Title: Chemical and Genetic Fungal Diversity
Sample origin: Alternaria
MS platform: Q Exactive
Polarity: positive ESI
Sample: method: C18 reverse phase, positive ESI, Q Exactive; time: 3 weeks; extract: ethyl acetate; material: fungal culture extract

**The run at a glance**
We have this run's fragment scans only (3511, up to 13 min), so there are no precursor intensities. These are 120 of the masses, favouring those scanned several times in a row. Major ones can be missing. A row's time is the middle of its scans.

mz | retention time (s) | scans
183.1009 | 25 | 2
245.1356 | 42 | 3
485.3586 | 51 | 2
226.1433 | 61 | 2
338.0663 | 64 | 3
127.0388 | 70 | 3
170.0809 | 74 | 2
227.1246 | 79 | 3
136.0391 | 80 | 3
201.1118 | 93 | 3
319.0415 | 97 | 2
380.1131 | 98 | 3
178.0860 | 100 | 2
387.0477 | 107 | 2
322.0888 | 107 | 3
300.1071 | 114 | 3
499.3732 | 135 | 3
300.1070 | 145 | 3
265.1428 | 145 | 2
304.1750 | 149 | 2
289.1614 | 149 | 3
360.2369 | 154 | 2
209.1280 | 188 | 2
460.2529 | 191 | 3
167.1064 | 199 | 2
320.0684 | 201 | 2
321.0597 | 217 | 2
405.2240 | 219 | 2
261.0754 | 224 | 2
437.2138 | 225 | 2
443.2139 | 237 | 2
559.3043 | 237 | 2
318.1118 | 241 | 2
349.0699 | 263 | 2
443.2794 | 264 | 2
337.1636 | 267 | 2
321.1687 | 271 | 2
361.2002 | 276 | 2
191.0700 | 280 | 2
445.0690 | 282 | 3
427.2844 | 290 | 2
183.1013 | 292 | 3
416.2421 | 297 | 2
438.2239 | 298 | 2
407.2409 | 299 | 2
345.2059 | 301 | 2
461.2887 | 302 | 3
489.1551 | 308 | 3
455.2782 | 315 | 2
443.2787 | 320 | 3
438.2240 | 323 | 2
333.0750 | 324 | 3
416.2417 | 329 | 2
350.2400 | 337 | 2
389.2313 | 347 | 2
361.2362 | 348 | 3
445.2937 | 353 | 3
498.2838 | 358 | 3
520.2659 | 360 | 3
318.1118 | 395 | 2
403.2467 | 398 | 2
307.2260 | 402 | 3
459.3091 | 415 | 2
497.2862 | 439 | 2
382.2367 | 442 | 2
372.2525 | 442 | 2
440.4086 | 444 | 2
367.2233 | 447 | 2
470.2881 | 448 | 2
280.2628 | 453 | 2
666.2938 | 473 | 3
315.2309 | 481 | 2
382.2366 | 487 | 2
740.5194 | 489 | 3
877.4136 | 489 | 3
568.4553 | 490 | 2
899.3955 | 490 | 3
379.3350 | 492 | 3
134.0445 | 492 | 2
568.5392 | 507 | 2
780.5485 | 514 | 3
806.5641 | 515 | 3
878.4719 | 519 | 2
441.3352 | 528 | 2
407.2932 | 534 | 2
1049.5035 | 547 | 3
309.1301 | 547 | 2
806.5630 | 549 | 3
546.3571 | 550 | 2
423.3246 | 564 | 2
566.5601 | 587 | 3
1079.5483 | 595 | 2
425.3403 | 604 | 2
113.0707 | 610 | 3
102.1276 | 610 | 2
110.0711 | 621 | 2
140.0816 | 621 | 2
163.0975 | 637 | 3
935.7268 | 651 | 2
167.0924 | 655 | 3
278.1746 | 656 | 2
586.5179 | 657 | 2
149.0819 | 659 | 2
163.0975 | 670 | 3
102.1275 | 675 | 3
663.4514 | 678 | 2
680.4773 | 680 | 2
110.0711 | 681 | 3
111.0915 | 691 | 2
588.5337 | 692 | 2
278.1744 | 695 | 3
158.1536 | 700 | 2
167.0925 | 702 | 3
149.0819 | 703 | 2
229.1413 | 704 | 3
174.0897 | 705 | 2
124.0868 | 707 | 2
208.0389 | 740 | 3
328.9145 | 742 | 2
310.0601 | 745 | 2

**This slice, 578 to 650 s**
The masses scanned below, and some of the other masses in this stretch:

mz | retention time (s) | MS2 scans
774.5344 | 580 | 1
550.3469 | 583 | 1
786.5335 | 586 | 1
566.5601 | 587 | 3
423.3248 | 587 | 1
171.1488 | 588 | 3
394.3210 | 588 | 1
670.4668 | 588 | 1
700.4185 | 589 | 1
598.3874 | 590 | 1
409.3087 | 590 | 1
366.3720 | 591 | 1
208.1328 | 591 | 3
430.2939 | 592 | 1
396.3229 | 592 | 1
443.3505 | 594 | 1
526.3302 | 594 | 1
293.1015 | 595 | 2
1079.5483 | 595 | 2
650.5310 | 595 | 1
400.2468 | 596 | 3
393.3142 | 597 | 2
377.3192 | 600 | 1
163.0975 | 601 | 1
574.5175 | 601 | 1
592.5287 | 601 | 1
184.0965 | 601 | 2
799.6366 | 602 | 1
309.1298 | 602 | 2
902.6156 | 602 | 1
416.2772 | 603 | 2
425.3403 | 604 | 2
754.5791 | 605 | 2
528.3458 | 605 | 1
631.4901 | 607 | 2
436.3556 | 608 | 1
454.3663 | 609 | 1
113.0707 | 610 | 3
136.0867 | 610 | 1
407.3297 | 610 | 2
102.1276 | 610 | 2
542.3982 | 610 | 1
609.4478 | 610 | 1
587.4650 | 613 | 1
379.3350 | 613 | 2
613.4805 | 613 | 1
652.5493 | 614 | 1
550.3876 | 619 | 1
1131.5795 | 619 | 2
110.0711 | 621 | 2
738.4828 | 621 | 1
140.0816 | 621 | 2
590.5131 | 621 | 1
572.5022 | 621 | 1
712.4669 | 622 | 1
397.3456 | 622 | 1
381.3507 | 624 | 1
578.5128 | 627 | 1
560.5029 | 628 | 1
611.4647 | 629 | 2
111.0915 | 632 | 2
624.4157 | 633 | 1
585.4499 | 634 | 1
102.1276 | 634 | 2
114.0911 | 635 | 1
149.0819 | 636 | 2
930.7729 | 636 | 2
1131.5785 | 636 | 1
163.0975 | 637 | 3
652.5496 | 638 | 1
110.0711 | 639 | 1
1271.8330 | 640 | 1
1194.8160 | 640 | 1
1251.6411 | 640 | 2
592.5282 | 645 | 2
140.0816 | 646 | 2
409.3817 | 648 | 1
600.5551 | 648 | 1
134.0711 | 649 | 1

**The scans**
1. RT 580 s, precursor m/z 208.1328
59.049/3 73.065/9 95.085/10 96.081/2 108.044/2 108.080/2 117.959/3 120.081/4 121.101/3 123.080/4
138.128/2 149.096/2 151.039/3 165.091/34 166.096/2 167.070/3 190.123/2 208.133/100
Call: The ion is C12H18NO2+.
Annotated peaks: 59.049 = C3H7O+; 73.065 = C4H9O+; 95.085 = C7H11+; 96.081 = C6H10N+; 108.044 = C6H6NO+; 108.080 = C7H10N+; 120.081 = C8H10N+; 121.101 = C9H13+; 123.080 = C8H11O+; 138.128 = C9H16N+; 149.096 = C10H13O+; 165.091 = C10H13O2+; 208.133 = precursor

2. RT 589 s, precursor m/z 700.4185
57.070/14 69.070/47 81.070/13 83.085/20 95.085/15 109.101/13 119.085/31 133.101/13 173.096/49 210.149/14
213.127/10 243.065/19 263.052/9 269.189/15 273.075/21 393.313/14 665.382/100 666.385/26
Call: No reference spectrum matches. Formula candidates: C43H58NO7+, score 0.34. Precursor loses H2O + NH3 to 665.382. Fragments with one fitting formula: 133.101 C10H13+, 119.085 C9H11+, 109.101 C8H13+, 95.085 C7H11+, 83.085 C6H11+, 81.070 C6H9+, 69.070 C5H9+, 57.070 C4H9+.

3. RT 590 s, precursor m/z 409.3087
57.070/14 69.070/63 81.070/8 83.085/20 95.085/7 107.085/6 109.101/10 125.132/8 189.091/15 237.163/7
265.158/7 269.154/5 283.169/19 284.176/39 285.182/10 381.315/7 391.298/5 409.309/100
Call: The ion is C28H41O2+.
Possible structures (probability): ganodesterone, CC(C)C(C)C=CC(C)C1CCC2C3=CC(=O)C4=CC(=O)CCC4(C)C3CCC21C as [M+H]+ (0.22); 3beta,5alpha,9alpha-trihydroxyergosta-7,22-dien-6-one, CC(C)C(C)C=CC(C)C1CCC2C3=CC(=O)C4(O)CC(O)CCC4(C)C3(O)CCC21C as [M+H-2H2O]+ (0.03); none of these (0.75)
Annotated peaks: 57.070 = C4H9+; 69.070 = C5H9+; 81.070 = C6H9+; 83.085 = C6H11+; 95.085 = C7H11+; 107.085 = C8H11+; 109.101 = C8H13+; 125.132 = C9H17+; 189.091 = C12H13O2+; 237.163 = C18H21+; 265.158 = C19H21O+; 269.154 = C18H21O2+; 283.169 = C19H23O2+; 284.176 = C19H24O2+•; 381.315 = C27H41O+; 391.298 = C28H39O+; 409.309 = precursor

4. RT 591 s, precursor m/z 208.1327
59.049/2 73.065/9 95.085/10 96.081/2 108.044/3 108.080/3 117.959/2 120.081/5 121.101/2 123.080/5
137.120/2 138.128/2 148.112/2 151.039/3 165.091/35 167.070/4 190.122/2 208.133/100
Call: The ion is C12H18NO2+.
Annotated peaks: 59.049 = C3H7O+; 73.065 = C4H9O+; 95.085 = C7H11+; 96.081 = C6H10N+; 108.044 = C6H6NO+; 108.080 = C7H10N+; 120.081 = C8H10N+; 121.101 = C9H13+; 123.080 = C8H11O+; 138.128 = C9H16N+; 148.112 = C10H14N+; 165.091 = C10H13O2+; 190.122 = C12H16NO+; 208.133 = precursor

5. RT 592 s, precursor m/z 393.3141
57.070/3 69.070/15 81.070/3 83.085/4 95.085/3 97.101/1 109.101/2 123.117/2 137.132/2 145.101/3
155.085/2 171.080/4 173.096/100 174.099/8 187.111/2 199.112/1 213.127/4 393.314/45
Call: The ion is C28H41O+.
Annotated peaks: 69.070 = C5H9+; 83.085 = C6H11+; 173.096 = C12H13O+; 393.314 = precursor

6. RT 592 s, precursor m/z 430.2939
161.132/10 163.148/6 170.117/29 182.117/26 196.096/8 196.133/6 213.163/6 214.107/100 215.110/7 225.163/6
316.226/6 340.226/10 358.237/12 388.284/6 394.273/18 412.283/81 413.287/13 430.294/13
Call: C26H39NO4, [M+H]+, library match (level 2). SMILES CCC(C)c1c(O)c(C(=O)C2C3C(C)CC(C)CC3C=CC2C2(C)OC2C)c(O)n1C Stereochemistry is not determined.
Annotated peaks: 161.132 = C12H17+; 163.148 = C12H19+; 170.117 = C9H16NO2+ from *c1c(O)c(C(C)CC)n(C)c1O; 182.117 = C10H16NO2+; 196.096 = C10H14NO3+ from *C(=O)c1c(O)c(C(C)CC)n(C)c1O; 196.133 = C11H18NO2+; 213.163 = C16H21+; 214.107 = C10H16NO4+; 225.163 = C17H21+; 316.226 = C20H30NO2+; 340.226 = C22H30NO2+; 358.237 = C22H32NO3+ from *C1C=CC2CC(C)CC(C)C2C1C(=O)c1c(O)c(C(C)CC)n(C)c1O; 388.284 = C24H38NO3+; 394.273 = C26H36NO2+; 412.283 = C26H38NO3+; 430.294 = precursor

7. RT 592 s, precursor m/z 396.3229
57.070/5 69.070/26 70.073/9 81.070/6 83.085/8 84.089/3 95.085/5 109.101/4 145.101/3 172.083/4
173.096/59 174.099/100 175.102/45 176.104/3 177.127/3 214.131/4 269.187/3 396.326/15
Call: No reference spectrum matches. Formula: undetermined. Fragments with one fitting formula: 95.085 C7H11+, 83.085 C6H11+, 81.070 C6H9+, 69.070 C5H9+.

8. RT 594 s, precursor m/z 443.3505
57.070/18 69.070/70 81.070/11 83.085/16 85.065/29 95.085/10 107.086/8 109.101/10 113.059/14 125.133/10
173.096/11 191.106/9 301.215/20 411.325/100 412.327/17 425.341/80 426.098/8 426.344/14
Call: The ion is C29H47O3+.
Annotated peaks: 57.070 = C4H9+; 69.070 = C5H9+; 81.070 = C6H9+; 83.085 = C6H11+; 85.065 = C5H9O+; 95.085 = C7H11+; 107.086 = C8H11+; 109.101 = C8H13+; 113.059 = C6H9O2+; 125.133 = C9H17+; 173.096 = C12H13O+; 191.106 = C12H15O2+; 301.215 = C20H29O2+; 411.325 = C28H43O2+; 425.341 = C29H45O2+

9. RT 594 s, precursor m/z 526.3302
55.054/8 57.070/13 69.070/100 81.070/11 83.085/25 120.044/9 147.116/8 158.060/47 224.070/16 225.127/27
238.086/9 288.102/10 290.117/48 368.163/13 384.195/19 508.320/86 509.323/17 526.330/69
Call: Formula only (level 4): ion C35H44NO3+; adduct uncertain.
Annotated peaks: 55.054 = C4H7+; 57.070 = C4H9+; 69.070 = C5H9+; 81.070 = C6H9+; 83.085 = C6H11+; 120.044 = C7H6NO+; 147.116 = C11H15+; 158.060 = C10H8NO+; 224.070 = C14H10NO2+; 225.127 = C16H17O+; 238.086 = C15H12NO2+; 288.102 = C19H14NO2+; 290.117 = C19H16NO2+; 368.163 = C25H22NO2+; 384.195 = C26H26NO2+; 508.320 = C35H42NO2+; 526.330 = precursor

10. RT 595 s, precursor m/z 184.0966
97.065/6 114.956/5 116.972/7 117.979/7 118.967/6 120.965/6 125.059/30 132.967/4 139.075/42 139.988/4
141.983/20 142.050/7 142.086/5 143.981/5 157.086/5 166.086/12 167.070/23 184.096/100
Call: The ion is C9H14NO3+.
Possible structures for C9H13NO3 [M+H]+ (probability): 3-Aipta, CC(=O)C1=C(O)C(C(C)C)NC1=O (0.10); none of these (0.90)
Annotated peaks: 97.065 = C6H9O+; 125.059 = C7H9O2+; 139.075 = C8H11O2+; 142.050 = C6H8NO3+; 142.086 = C7H12NO2+; 157.086 = C8H13O3+; 166.086 = C9H12NO2+; 167.070 = C9H11O3+; 184.096 = precursor

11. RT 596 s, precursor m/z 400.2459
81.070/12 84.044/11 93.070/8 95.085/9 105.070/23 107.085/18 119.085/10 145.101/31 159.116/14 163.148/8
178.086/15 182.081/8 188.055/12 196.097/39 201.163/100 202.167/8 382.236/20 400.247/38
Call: Tentative: Altersetin (C24H33NO4, [M+H]+), CC=CC=CC1C=CC2CC(C)CCC2C1(C)C(O)=C1C(=O)C(C(C)O)N=C1O, or a close isomer. The isomer CC=CC=CC1C=CC2CC(C)CCC2C1(C)C(=O)c1c(O)[nH]c(C(C)O)c1O fits about as well.
Annotated peaks: 81.070 = C6H9+; 84.044 = C4H6NO+; 93.070 = C7H9+; 95.085 = C7H11+; 105.070 = C8H9+; 107.085 = C8H11+; 119.085 = C9H11+; 145.101 = C11H13+; 159.116 = C12H15+; 163.148 = C12H19+; 178.086 = C10H12NO2+; 182.081 = C9H12NO3+; 196.097 = C10H14NO3+; 201.163 = C15H21+; 382.236 = C24H32NO3+; 400.247 = precursor

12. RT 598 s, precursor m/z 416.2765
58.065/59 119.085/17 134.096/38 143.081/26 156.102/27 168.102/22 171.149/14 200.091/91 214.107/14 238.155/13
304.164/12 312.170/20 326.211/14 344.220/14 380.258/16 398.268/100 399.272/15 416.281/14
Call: Likely formula C25H37NO4 ([M+H]+, ion C25H38NO4+).
Possible structures for C25H37NO4 [M+H]+ (probability): CC1CC(C)C2C(C=CC(C3(C)OC3C)C2C(=O)C2=C(O)C(C(C)C)N(C)C2=O)C1 (0.27); none of these (0.73)
Annotated peaks: 58.065 = C3H8N+; 119.085 = C9H11+; 134.096 = C9H12N+; 156.102 = C8H14NO2+; 168.102 = C9H14NO2+; 200.091 = C9H14NO4+; 214.107 = C10H16NO4+; 326.211 = C21H28NO2+; 344.220 = C21H30NO3+; 380.258 = C25H34NO2+; 398.268 = C25H36NO3+; 416.281 = precursor

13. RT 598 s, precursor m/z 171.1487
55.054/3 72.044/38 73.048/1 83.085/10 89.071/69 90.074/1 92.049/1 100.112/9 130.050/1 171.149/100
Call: Likely formula C9H18N2O ([M+H]+, ion C9H19N2O+).
Possible structures for C9H18N2O [M+H]+ (probability): 3-Cyclohexyl-1,1-dimethylurea, CN(C)C(=O)NC1CCCCC1 (0.28); none of these (0.72)
Annotated peaks: 72.044 = C3H6NO+; 83.085 = C6H11+; 89.071 = C3H9N2O+; 100.112 = C6H14N+; 171.149 = precursor

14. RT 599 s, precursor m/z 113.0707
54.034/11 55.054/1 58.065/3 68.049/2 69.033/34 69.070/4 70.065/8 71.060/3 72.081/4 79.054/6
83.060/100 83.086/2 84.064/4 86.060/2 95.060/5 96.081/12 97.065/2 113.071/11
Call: The ion is C5H9N2O+.
Possible structures for C5H8N2O [M+H]+ (probability): 2H-pyrimidin-1-ylmethanol, OCN1C=CC=NC1 (0.11); none of these (0.89)
Annotated peaks: 54.034 = C3H4N+; 69.033 = C4H5O+; 70.065 = C4H8N+; 83.060 = C4H7N2+; 95.060 = C5H7N2+; 113.071 = precursor

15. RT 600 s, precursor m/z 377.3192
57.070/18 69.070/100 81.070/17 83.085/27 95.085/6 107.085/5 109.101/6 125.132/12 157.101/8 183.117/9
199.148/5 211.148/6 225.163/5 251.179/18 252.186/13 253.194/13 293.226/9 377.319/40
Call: The ion is C28H41+.
Annotated peaks: 57.070 = C4H9+; 69.070 = C5H9+; 81.070 = C6H9+; 83.085 = C6H11+; 95.085 = C7H11+; 107.085 = C8H11+; 109.101 = C8H13+; 125.132 = C9H17+; 157.101 = C12H13+; 183.117 = C14H15+; 199.148 = C15H19+; 211.148 = C16H19+; 225.163 = C17H21+; 251.179 = C19H23+; 252.186 = C19H24+•; 253.194 = C19H25+; 293.226 = C22H29+; 377.319 = precursor

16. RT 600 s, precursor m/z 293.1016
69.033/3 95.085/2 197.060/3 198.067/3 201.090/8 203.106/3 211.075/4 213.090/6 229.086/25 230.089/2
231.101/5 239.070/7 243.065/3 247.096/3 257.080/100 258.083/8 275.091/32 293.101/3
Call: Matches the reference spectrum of Altenuene. Formula C15H16O6, ion [M+H]+, structure COc1cc(O)c2c(c1)C1=CC(O)C(O)CC1(C)OC2=O. Isomers are not excluded.
Annotated peaks: 69.033 = C4H5O+; 197.060 = C13H9O2+; 201.090 = C13H13O2+; 203.106 = C13H15O2+; 211.075 = C14H11O2+; 213.090 = C14H13O2+; 229.086 = C14H13O3+; 231.101 = C14H15O3+; 239.070 = C15H11O3+; 257.080 = C15H13O4+; 275.091 = C15H15O5+; 293.101 = precursor

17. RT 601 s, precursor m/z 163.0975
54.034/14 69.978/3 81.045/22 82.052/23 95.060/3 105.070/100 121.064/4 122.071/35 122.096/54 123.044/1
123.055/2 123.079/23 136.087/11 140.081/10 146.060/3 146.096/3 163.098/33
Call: The ion is C8H11N4+.

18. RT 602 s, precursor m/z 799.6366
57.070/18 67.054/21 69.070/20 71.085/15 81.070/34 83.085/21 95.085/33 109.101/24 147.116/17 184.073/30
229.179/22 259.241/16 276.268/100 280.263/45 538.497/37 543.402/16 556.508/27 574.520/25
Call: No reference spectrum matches. Formula: undetermined. Fragments with one fitting formula: 147.116 C11H15+, 109.101 C8H13+, 95.085 C7H11+, 83.085 C6H11+, 81.070 C6H9+, 71.085 C5H11+, 69.070 C5H9+, 67.054 C5H7+, 57.070 C4H9+.

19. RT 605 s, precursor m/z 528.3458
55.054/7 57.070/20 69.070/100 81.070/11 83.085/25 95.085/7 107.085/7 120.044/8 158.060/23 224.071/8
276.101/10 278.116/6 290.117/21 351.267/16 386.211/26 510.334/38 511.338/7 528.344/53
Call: Level 4: C35H46NO3+.
Annotated peaks: 55.054 = C4H7+; 57.070 = C4H9+; 69.070 = C5H9+; 81.070 = C6H9+; 83.085 = C6H11+; 95.085 = C7H11+; 107.085 = C8H11+; 120.044 = C7H6NO+; 158.060 = C10H8NO+; 224.071 = C14H10NO2+; 276.101 = C18H14NO2+; 278.116 = C18H16NO2+; 290.117 = C19H16NO2+; 351.267 = C25H35O+; 386.211 = C26H28NO2+; 510.334 = C35H44NO2+; 528.344 = precursor

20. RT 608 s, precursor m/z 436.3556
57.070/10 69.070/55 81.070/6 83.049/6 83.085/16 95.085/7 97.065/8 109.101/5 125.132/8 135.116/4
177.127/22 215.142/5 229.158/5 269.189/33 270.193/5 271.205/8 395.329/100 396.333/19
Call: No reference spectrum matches. Formula candidates: C30H46NO+, score 0.51. Under C30H46NO+: fragment formulas: 395.329 C28H43O+, 271.205 C19H27O+, 269.189 C19H25O+, 229.158 C16H21O+, 215.142 C15H19O+, 177.127 C12H17O+, 135.116 C10H15+, 125.132 C9H17+, 109.101 C8H13+, 97.065 C6H9O+, 95.085 C7H11+, 83.085 C6H11+, 83.049 C5H7O+, 81.070 C6H9+, 69.070 C5H9+, 57.070 C4H9+.

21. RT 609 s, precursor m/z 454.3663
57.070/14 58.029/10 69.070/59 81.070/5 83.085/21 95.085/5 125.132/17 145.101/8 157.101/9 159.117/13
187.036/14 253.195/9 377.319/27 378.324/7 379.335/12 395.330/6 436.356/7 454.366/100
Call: Ion formula probably C30H48NO2+.
Annotated peaks: 57.070 = C4H9+; 58.029 = C2H4NO+; 69.070 = C5H9+; 81.070 = C6H9+; 83.085 = C6H11+; 95.085 = C7H11+; 125.132 = C9H17+; 145.101 = C11H13+; 157.101 = C12H13+; 159.117 = C12H15+; 253.195 = C19H25+; 377.319 = C28H41+; 379.335 = C28H43+; 395.330 = C28H43O+; 436.356 = C30H46NO+; 454.366 = precursor

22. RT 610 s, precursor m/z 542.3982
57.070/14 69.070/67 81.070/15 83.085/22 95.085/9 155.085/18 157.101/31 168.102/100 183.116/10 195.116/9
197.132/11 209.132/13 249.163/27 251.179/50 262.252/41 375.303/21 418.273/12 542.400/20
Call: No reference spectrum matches. Formula candidates: C37H52NO2+, score 0.84. Under C37H52NO2+: assigned ions: 418.273 C28H36NO2+, 375.303 C28H39+, 262.252 C18H32N+, 251.179 C19H23+, 249.163 C19H21+, 209.132 C16H17+, 197.132 C15H17+, 195.116 C15H15+, 183.116 C14H15+, 168.102 C9H14NO2+, 157.101 C12H13+, 155.085 C12H11+, 95.085 C7H11+, 83.085 C6H11+, 81.070 C6H9+, 69.070 C5H9+, 57.070 C4H9+.

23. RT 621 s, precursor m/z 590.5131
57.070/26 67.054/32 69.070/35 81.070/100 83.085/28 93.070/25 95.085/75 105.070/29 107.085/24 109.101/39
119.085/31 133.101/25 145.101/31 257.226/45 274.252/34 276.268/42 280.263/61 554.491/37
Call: The ion is C37H68NO4+.
Annotated peaks: 57.070 = C4H9+; 67.054 = C5H7+; 69.070 = C5H9+; 81.070 = C6H9+; 83.085 = C6H11+; 93.070 = C7H9+; 95.085 = C7H11+; 105.070 = C8H9+; 107.085 = C8H11+; 109.101 = C8H13+; 119.085 = C9H11+; 133.101 = C10H13+; 145.101 = C11H13+; 257.226 = C19H29+; 274.252 = C19H32N+; 276.268 = C19H34N+; 280.263 = C18H34NO+; 554.491 = C37H64NO2+

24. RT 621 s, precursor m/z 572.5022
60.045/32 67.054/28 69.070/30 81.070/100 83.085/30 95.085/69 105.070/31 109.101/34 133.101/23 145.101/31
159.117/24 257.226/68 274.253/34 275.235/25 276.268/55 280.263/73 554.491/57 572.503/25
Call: Ion formula probably C37H66NO3+.
Annotated peaks: 60.045 = C2H6NO+; 67.054 = C5H7+; 69.070 = C5H9+; 81.070 = C6H9+; 83.085 = C6H11+; 95.085 = C7H11+; 105.070 = C8H9+; 109.101 = C8H13+; 133.101 = C10H13+; 145.101 = C11H13+; 159.117 = C12H15+; 257.226 = C19H29+; 274.253 = C19H32N+; 276.268 = C19H34N+; 280.263 = C18H34NO+; 554.491 = C37H64NO2+; 572.503 = precursor

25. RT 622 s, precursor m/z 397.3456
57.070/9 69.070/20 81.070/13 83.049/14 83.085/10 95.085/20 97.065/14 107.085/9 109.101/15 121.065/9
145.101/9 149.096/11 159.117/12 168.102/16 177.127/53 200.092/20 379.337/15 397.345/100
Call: The ion is C28H45O+.
Annotated peaks: 57.070 = C4H9+; 69.070 = C5H9+; 81.070 = C6H9+; 83.049 = C5H7O+; 83.085 = C6H11+; 95.085 = C7H11+; 97.065 = C6H9O+; 107.085 = C8H11+; 109.101 = C8H13+; 121.065 = C8H9O+; 145.101 = C11H13+; 149.096 = C10H13O+; 159.117 = C12H15+; 177.127 = C12H17O+; 397.345 = precursor

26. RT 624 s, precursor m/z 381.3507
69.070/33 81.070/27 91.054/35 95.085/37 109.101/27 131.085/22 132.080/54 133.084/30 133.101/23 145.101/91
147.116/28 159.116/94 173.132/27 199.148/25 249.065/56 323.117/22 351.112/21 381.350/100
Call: Likely formula C28H48O2 ([M+H-2H2O]+, ion C28H45+).
Annotated peaks: 69.070 = C5H9+; 81.070 = C6H9+; 91.054 = C7H7+; 95.085 = C7H11+; 109.101 = C8H13+; 131.085 = C10H11+; 133.101 = C10H13+; 145.101 = C11H13+; 147.116 = C11H15+; 159.116 = C12H15+; 173.132 = C13H17+; 199.148 = C15H19+; 381.350 = precursor

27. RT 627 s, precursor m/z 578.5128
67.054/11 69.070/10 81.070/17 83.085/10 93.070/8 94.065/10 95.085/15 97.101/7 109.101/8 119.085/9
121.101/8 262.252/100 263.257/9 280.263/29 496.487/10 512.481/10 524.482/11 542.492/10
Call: The ion is C36H68NO4+.
Annotated peaks: 67.054 = C5H7+; 69.070 = C5H9+; 81.070 = C6H9+; 83.085 = C6H11+; 93.070 = C7H9+; 94.065 = C6H8N+; 95.085 = C7H11+; 97.101 = C7H13+; 109.101 = C8H13+; 119.085 = C9H11+; 121.101 = C9H13+; 262.252 = C18H32N+; 280.263 = C18H34NO+; 496.487 = C35H62N+; 512.481 = C35H62NO+; 524.482 = C36H62NO+; 542.492 = C36H64NO2+

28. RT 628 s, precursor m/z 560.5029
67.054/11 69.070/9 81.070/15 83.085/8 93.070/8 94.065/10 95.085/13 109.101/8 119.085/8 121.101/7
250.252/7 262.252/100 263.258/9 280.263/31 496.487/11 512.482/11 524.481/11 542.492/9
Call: Likely formula C36H65NO3 ([M+H]+, ion C36H66NO3+).
Annotated peaks: 67.054 = C5H7+; 69.070 = C5H9+; 81.070 = C6H9+; 83.085 = C6H11+; 93.070 = C7H9+; 94.065 = C6H8N+; 95.085 = C7H11+; 109.101 = C8H13+; 119.085 = C9H11+; 121.101 = C9H13+; 250.252 = C17H32N+; 262.252 = C18H32N+; 280.263 = C18H34NO+; 496.487 = C35H62N+; 512.482 = C35H62NO+; 524.481 = C36H62NO+; 542.492 = C36H64NO2+

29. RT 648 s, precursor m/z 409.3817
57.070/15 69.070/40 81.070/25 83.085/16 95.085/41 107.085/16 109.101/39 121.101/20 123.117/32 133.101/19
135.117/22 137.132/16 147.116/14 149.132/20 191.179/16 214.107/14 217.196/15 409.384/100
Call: The ion is C30H49+.
Annotated peaks: 57.070 = C4H9+; 69.070 = C5H9+; 81.070 = C6H9+; 83.085 = C6H11+; 95.085 = C7H11+; 107.085 = C8H11+; 109.101 = C8H13+; 121.101 = C9H13+; 123.117 = C9H15+; 133.101 = C10H13+; 135.117 = C10H15+; 137.132 = C10H17+; 147.116 = C11H15+; 149.132 = C11H17+; 191.179 = C14H23+; 217.196 = C16H25+; 409.384 = precursor

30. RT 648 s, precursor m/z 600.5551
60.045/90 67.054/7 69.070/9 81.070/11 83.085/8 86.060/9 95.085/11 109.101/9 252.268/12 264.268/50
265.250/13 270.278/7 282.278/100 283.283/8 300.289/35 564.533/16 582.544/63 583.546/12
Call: Likely formula C36H73NO5 ([M+H]+, ion C36H74NO5+).
Annotated peaks: 60.045 = C2H6NO+; 67.054 = C5H7+; 69.070 = C5H9+; 81.070 = C6H9+; 83.085 = C6H11+; 86.060 = C4H8NO+; 95.085 = C7H11+; 109.101 = C8H13+; 252.268 = C17H34N+; 264.268 = C18H34N+; 270.278 = C17H36NO+; 282.278 = C18H36NO+; 300.289 = C18H38NO2+; 564.533 = C36H70NO3+; 582.544 = C36H72NO4+

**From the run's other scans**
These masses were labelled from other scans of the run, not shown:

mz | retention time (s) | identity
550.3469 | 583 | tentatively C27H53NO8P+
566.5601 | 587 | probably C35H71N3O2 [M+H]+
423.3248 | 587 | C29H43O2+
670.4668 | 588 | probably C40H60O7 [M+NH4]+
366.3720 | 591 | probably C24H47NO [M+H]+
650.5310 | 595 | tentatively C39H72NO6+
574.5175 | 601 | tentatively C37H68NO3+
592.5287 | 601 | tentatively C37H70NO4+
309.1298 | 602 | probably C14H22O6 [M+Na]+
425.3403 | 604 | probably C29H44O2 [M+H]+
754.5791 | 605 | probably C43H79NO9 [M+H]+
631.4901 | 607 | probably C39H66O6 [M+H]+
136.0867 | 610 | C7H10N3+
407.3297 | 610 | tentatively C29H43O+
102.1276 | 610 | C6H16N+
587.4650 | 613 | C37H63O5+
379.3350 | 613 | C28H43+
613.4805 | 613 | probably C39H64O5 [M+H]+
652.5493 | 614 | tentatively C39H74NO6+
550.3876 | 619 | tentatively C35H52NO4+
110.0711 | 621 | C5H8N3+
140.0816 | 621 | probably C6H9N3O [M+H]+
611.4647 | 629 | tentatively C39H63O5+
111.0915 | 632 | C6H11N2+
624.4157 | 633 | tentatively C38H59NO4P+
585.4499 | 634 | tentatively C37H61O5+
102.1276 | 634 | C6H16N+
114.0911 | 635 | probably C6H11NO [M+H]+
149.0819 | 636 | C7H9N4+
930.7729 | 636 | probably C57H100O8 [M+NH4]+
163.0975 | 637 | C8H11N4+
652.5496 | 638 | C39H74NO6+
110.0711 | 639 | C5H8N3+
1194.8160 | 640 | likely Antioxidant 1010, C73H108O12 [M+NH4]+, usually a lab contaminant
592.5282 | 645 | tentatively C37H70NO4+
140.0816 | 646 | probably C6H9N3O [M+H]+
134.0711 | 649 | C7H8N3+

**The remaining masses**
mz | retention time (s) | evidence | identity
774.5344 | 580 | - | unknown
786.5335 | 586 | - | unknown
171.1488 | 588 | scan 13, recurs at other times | probably C9H18N2O [M+H]+ (perhaps background, or a peak's tail)
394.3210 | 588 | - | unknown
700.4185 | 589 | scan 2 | unknown
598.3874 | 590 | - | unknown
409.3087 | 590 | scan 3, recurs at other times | C28H41O2+ (perhaps background, or a peak's tail)
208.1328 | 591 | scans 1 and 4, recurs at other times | C12H18NO2+ (perhaps background, or a peak's tail)
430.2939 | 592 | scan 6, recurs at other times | putatively CCC(C)c1c(O)c(C(=O)C2C3C(C)CC(C)CC3C=CC2C2(C)OC2C)c(O)n1C, C26H39NO4 [M+H]+ (perhaps background, or a peak's tail)
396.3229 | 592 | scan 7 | unknown
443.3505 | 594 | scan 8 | C29H47O3+
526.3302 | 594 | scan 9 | C35H44NO3+
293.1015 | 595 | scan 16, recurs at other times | putatively Altenuene, C15H16O6 [M+H]+ (perhaps background, or a peak's tail)
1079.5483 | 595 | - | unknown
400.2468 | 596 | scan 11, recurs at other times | tentatively Altersetin or an isomer, C24H33NO4 [M+H]+ (perhaps background, or a peak's tail)
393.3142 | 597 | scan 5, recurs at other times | C28H41O+ (perhaps background, or a peak's tail)
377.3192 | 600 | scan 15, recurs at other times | C28H41+ (perhaps background, or a peak's tail)
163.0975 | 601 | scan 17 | probably C8H11N4+
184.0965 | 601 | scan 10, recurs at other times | C9H14NO3+ (perhaps background, or a peak's tail)
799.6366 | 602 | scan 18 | unknown
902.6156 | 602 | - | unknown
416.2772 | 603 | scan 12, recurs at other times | probably C25H37NO4 [M+H]+ (perhaps background, or a peak's tail)
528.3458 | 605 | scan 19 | C35H46NO3+
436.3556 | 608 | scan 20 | unknown
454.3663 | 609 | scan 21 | tentatively C30H48NO2+
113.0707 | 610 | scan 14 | C5H9N2O+
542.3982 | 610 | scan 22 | unknown
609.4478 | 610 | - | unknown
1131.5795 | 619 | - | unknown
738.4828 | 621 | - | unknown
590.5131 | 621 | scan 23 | C37H68NO4+
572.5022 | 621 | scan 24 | tentatively C37H66NO3+
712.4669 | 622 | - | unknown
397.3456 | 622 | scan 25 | C28H45O+
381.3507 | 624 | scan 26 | probably C28H48O2 [M+H-2H2O]+
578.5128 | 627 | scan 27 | C36H68NO4+
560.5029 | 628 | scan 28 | probably C36H65NO3 [M+H]+
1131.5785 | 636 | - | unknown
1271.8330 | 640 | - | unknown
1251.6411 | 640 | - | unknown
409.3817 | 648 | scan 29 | C30H49+
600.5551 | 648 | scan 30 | probably C36H73NO5 [M+H]+